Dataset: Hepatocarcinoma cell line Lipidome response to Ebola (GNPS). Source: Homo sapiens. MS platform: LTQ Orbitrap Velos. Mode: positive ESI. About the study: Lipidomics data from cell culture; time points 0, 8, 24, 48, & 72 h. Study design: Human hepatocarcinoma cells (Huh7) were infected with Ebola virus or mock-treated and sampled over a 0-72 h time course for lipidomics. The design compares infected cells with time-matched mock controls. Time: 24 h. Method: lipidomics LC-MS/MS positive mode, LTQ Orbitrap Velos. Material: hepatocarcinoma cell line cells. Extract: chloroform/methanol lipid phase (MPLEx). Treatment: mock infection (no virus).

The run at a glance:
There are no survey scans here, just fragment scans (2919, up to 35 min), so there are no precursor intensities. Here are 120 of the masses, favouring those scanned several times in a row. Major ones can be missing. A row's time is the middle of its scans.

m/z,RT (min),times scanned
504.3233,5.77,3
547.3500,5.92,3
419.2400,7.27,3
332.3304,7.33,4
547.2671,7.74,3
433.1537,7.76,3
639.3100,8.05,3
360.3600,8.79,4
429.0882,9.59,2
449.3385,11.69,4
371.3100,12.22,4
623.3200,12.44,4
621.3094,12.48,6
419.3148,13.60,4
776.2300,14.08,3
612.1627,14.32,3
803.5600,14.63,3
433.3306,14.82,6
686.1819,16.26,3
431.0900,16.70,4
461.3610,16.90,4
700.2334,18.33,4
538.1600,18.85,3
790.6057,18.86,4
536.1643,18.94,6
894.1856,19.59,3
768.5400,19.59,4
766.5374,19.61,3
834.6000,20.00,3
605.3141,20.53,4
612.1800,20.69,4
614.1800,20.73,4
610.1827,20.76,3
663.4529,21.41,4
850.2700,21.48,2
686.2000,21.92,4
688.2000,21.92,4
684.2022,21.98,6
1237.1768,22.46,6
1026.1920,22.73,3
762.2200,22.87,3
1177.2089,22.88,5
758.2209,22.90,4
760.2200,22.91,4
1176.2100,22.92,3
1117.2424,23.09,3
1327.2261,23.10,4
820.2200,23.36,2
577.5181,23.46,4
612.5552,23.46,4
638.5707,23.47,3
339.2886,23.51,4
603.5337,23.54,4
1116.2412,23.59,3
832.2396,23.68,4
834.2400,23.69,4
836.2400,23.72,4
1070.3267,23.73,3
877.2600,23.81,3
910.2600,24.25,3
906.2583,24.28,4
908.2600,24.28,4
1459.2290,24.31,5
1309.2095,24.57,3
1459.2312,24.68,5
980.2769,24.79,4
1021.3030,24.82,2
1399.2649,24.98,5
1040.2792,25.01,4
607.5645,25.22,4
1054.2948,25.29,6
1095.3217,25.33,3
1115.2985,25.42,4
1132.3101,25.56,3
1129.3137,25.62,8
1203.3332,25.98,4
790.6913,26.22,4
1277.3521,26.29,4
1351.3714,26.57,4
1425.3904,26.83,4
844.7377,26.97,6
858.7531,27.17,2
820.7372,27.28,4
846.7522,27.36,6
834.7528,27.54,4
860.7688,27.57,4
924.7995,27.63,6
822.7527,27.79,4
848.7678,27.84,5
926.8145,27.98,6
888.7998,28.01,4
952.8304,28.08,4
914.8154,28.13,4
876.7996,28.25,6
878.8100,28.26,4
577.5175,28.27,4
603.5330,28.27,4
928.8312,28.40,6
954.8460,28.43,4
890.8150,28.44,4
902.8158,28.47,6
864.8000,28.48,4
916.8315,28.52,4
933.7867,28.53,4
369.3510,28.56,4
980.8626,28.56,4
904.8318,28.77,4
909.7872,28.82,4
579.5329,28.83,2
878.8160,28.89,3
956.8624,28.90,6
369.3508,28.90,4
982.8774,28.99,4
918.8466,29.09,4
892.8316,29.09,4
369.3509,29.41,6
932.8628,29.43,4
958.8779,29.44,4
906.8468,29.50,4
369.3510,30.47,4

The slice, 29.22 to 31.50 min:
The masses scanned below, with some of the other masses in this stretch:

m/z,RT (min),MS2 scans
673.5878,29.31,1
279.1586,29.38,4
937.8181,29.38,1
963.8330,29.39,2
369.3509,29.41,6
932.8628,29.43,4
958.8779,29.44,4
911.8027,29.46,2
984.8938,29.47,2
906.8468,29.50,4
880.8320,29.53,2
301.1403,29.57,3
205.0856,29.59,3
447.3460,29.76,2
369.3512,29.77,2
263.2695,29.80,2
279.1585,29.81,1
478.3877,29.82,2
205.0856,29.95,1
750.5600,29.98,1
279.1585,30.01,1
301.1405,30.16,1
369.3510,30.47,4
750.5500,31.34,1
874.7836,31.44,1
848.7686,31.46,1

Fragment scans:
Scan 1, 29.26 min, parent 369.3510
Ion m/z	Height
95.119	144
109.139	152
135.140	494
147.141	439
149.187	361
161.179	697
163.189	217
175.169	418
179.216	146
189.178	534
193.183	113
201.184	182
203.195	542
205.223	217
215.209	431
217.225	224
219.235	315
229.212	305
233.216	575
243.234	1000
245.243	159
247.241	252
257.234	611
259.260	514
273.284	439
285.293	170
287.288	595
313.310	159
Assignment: The ion is C27H45+. This scan alone may not settle the call. Some main peaks are unassigned, so the spectrum may be mixed.

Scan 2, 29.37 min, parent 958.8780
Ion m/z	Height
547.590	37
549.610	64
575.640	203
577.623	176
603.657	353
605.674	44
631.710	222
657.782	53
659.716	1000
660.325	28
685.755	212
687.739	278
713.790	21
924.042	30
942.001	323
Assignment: Best ion formula, uncertain: C61H116NO6+.

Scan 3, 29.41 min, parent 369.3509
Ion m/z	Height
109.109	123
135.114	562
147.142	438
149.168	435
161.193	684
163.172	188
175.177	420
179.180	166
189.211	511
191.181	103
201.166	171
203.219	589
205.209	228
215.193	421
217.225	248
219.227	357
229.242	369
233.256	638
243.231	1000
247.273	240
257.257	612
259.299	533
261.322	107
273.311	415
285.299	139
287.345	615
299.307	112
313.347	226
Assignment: Best ion formula, uncertain: C27H45+. This scan alone may not settle the call. Some main peaks are unassigned, so the spectrum may be mixed.

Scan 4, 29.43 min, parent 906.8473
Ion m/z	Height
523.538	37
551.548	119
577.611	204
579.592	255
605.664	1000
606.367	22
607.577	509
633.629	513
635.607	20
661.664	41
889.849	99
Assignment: Best ion formula, uncertain: C57H112NO6+. This scan alone may not settle the call.

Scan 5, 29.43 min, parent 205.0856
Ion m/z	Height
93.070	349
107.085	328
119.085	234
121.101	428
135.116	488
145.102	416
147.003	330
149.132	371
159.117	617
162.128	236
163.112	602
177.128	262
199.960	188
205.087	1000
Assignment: The ion is C12H13O3+. This scan alone may not settle the call.

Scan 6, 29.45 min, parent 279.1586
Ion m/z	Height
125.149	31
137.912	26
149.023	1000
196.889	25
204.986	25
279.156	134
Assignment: C16H23O4+; most likely C16H22O4 as [M+H]+. No structure assigned. Estimated probability 0.78. Class: Benzene and substituted derivatives.
Structure candidates for C16H22O4 [M+H]+, most likely first: Dibutyl phthalate, CCCCOC(=O)c1ccccc1C(=O)OCCCC 0.27 | Diisobutyl phthalate, CC(C)COC(=O)c1ccccc1C(=O)OCC(C)C 0.08 | Octyl hydrogen phthalate, CCCCCCCCOC(=O)c1ccccc1C(=O)O 0.06 | something else 0.59
Peaks: 149.023 C8H5O3+

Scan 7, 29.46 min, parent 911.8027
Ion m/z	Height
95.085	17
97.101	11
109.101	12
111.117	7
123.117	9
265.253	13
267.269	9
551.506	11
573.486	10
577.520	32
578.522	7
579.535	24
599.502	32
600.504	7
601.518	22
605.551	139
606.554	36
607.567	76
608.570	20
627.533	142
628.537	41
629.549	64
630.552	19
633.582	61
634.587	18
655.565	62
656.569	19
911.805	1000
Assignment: C57H108NaO6+; most likely C57H108O6 as [M+Na]+. No structure assigned. Estimated probability 0.87.
Peaks: 95.085 C7H11+ | 97.101 C7H13+ | 109.101 C8H13+ | 111.117 C8H15+ | 123.117 C9H15+ | 265.253 C18H33O+ | 267.269 C18H35O+ | 573.486 C35H66NaO4+ | 577.520 C37H69O4+ | 579.535 C37H71O4+ | 599.502 C37H68NaO4+ | 605.551 C39H73O4+ | 607.567 C39H75O4+ | 627.533 C39H72NaO4+ | 633.582 C41H77O4+ | 655.565 C41H76NaO4+ | 911.805 C57H108NaO6+ precursor

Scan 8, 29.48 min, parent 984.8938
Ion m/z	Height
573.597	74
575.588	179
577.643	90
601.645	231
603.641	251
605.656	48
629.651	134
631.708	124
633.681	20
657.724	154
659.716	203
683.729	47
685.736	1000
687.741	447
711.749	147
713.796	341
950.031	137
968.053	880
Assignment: The ion is C63H118NO6+. This scan alone may not settle the call.

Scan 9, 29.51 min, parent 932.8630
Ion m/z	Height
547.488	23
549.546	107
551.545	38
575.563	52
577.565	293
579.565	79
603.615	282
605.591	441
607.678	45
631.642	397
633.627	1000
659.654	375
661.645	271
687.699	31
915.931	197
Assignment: Best ion formula, uncertain: C59H114NO6+.

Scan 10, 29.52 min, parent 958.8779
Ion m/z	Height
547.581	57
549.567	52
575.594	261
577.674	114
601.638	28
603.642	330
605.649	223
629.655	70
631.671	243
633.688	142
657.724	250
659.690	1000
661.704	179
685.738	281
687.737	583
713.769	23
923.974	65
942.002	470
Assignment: Best ion formula, uncertain: C61H116NO6+.

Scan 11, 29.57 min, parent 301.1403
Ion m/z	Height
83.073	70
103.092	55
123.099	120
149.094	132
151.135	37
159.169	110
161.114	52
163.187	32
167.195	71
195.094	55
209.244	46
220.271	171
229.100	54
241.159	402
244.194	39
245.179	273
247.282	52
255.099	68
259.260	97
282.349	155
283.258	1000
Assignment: Best ion formula, uncertain: C16H22NaO4+. This scan alone may not settle the call. Some main peaks are unassigned, so the spectrum may be mixed.

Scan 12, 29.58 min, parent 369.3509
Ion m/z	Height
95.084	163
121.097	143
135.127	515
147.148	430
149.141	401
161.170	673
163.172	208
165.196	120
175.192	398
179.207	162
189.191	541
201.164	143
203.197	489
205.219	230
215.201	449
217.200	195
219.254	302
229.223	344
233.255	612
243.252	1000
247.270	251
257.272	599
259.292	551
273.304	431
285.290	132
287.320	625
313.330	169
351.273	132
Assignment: The ion is C27H45+. This scan alone may not settle the call. Some main peaks are unassigned, so the spectrum may be mixed.

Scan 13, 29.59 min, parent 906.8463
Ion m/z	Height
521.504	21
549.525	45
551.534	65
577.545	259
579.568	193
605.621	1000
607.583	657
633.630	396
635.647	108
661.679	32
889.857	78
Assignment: Elutes with scan 7, and together they fit one molecule, C57H108O6, as [M+Na]+ there and [M+NH4]+ here. So this ion is probably C57H112NO6+.

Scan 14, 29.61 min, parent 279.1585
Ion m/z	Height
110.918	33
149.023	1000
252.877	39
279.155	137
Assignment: C16H23O4+; most likely C16H22O4 as [M+H]+. No structure assigned. Estimated probability 0.83.
Structure candidates for C16H22O4 [M+H]+, most likely first: Dibutyl phthalate, CCCCOC(=O)c1ccccc1C(=O)OCCCC 0.27 | Octyl hydrogen phthalate, CCCCCCCCOC(=O)c1ccccc1C(=O)O 0.07 | Diisobutyl phthalate, CC(C)COC(=O)c1ccccc1C(=O)OCC(C)C 0.06 | something else 0.60
Peaks: 149.023 C8H5O3+

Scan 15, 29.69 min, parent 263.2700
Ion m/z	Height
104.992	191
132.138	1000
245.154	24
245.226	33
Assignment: Best ion formula, uncertain: C14H35N2O2+. Estimated probability 0.74.
Peaks: 132.138 C7H18NO+

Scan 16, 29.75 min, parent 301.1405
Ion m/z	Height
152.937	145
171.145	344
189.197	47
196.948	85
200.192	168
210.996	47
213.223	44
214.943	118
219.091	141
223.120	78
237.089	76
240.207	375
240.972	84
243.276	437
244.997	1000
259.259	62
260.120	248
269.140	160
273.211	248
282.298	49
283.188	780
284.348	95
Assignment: Best ion formula, uncertain: C16H22NaO4+. This scan alone may not settle the call. Some main peaks are unassigned, so the spectrum may be mixed.

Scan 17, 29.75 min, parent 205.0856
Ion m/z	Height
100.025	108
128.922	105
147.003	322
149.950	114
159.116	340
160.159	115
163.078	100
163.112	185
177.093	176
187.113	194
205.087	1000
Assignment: Best ion formula, uncertain: C12H13O3+. This scan alone may not settle the call.

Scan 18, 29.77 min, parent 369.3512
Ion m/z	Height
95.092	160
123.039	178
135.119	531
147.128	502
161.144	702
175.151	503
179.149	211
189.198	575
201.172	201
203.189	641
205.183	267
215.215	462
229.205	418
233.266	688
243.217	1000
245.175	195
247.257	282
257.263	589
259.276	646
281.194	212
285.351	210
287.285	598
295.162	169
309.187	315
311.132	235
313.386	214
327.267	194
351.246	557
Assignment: The ion is C27H45+. This scan alone may not settle the call. Some main peaks are unassigned, so the spectrum may be mixed.

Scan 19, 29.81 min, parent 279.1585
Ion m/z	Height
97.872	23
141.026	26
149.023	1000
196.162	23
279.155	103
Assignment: C16H23O4+; most likely C16H22O4 as [M+H]+. No structure assigned. Estimated probability 0.84.
Structure candidates for C16H22O4 [M+H]+, most likely first: Dibutyl phthalate, CCCCOC(=O)c1ccccc1C(=O)OCCCC 0.27 | Diisobutyl phthalate, CC(C)COC(=O)c1ccccc1C(=O)OCC(C)C 0.07 | Octyl hydrogen phthalate, CCCCCCCCOC(=O)c1ccccc1C(=O)O 0.06 | something else 0.60
Peaks: 149.023 C8H5O3+

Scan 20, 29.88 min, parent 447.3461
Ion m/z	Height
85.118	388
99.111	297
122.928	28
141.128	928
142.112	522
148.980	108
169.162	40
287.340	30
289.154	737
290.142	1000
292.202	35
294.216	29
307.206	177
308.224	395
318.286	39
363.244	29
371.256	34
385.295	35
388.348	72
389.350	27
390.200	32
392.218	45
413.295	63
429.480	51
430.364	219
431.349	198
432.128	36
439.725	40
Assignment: Best ion formula, uncertain: C28H47O4+. Some main peaks are unassigned, so the spectrum may be mixed.

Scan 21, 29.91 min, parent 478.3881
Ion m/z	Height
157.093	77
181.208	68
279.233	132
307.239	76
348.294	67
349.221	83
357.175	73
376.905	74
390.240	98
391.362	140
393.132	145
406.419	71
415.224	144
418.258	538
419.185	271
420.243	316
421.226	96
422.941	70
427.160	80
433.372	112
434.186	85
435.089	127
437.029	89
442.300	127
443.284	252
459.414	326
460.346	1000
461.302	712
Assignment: Best ion formula, uncertain: C29H52NO4+. Some main peaks are unassigned, so the spectrum may be mixed.

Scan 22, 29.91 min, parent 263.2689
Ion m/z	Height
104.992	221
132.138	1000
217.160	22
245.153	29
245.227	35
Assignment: Best ion formula, uncertain: C14H35N2O2+. Estimated probability 0.74.
Peaks: 132.138 C7H18NO+

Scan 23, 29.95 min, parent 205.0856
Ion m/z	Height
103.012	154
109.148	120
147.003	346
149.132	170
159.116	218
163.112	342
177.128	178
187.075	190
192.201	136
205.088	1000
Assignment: Best ion formula, uncertain: C12H13O3+. This scan alone may not settle the call.

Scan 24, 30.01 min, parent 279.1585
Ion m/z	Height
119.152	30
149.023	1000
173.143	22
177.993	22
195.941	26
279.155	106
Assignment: C16H23O4+; most likely C16H22O4 as [M+H]+. No structure assigned. Estimated probability 0.77.
Structure candidates for C16H22O4 [M+H]+, most likely first: Dibutyl phthalate, CCCCOC(=O)c1ccccc1C(=O)OCCCC 0.27 | Diisobutyl phthalate, CC(C)COC(=O)c1ccccc1C(=O)OCC(C)C 0.08 | Octyl hydrogen phthalate, CCCCCCCCOC(=O)c1ccccc1C(=O)O 0.07 | something else 0.58
Peaks: 149.023 C8H5O3+

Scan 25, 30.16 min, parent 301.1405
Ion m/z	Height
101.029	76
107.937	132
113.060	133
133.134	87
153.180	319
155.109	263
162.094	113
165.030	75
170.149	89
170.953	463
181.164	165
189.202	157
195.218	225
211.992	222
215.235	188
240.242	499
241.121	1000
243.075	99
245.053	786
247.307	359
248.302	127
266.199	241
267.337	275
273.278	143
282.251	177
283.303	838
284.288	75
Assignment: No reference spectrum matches. Formula: undetermined. Mass differences fit C2H4O2 to 241.121. Low-mass fragments fit 113.060 C6H9O2+.

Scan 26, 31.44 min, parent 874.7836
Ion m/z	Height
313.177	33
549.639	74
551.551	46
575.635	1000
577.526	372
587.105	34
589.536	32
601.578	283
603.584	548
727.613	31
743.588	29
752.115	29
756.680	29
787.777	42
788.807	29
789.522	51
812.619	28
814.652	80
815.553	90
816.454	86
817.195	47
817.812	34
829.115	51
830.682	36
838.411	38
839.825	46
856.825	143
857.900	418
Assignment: Best ion formula, uncertain: C55H104NO6+.

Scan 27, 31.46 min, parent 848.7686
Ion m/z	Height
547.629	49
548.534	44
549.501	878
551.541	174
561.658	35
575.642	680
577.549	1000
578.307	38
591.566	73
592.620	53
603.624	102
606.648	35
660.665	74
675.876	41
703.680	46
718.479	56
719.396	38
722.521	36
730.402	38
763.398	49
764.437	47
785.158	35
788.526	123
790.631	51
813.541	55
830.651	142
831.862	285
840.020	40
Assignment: Best ion formula, uncertain: C53H102NO6+.

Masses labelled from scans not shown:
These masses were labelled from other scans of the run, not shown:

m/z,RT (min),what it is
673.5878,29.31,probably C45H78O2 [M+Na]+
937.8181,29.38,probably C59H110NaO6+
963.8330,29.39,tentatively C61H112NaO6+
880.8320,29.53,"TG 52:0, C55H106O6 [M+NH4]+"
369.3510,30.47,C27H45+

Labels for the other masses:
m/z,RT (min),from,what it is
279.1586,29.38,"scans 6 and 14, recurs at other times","probably C16H22O4 [M+H]+ (perhaps background, or a peak's tail)"
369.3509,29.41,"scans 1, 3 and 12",probably C27H45+ (the spectrum may be mixed)
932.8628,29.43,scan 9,tentatively C59H114NO6+
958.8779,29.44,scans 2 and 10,tentatively C61H116NO6+
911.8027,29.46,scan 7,probably C57H108O6 [M+Na]+
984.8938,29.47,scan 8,probably C63H118NO6+
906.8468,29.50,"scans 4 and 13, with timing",probably [M+NH4]+ of the molecule that gives 911.8027 (C57H108O6)
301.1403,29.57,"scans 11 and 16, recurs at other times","tentatively C16H22NaO4+ (the spectrum may be mixed) (perhaps background, or a peak's tail)"
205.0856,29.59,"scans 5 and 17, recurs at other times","probably C12H13O3+ (perhaps background, or a peak's tail)"
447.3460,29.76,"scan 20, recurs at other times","tentatively C28H47O4+ (the spectrum may be mixed) (perhaps background, or a peak's tail)"
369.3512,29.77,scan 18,probably C27H45+ (the spectrum may be mixed)
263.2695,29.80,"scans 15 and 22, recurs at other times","tentatively C14H35N2O2+ (perhaps background, or a peak's tail)"
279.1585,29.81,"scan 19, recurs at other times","probably C16H22O4 [M+H]+ (perhaps background, or a peak's tail)"
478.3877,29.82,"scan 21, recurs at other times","tentatively C29H52NO4+ (the spectrum may be mixed) (perhaps background, or a peak's tail)"
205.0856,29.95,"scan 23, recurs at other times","tentatively C12H13O3+ (perhaps background, or a peak's tail)"
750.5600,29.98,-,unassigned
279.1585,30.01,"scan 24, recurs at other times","probably C16H22O4 [M+H]+ (perhaps background, or a peak's tail)"
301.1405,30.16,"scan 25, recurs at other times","unassigned (perhaps background, or a peak's tail)"
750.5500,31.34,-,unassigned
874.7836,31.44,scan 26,tentatively C55H104NO6+
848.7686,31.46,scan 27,tentatively C53H102NO6+

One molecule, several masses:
- At 29.46 min, 2 masses probably come from one molecule, C57H108O6: 911.8027 [M+Na]+ and 906.8468 [M+NH4]+.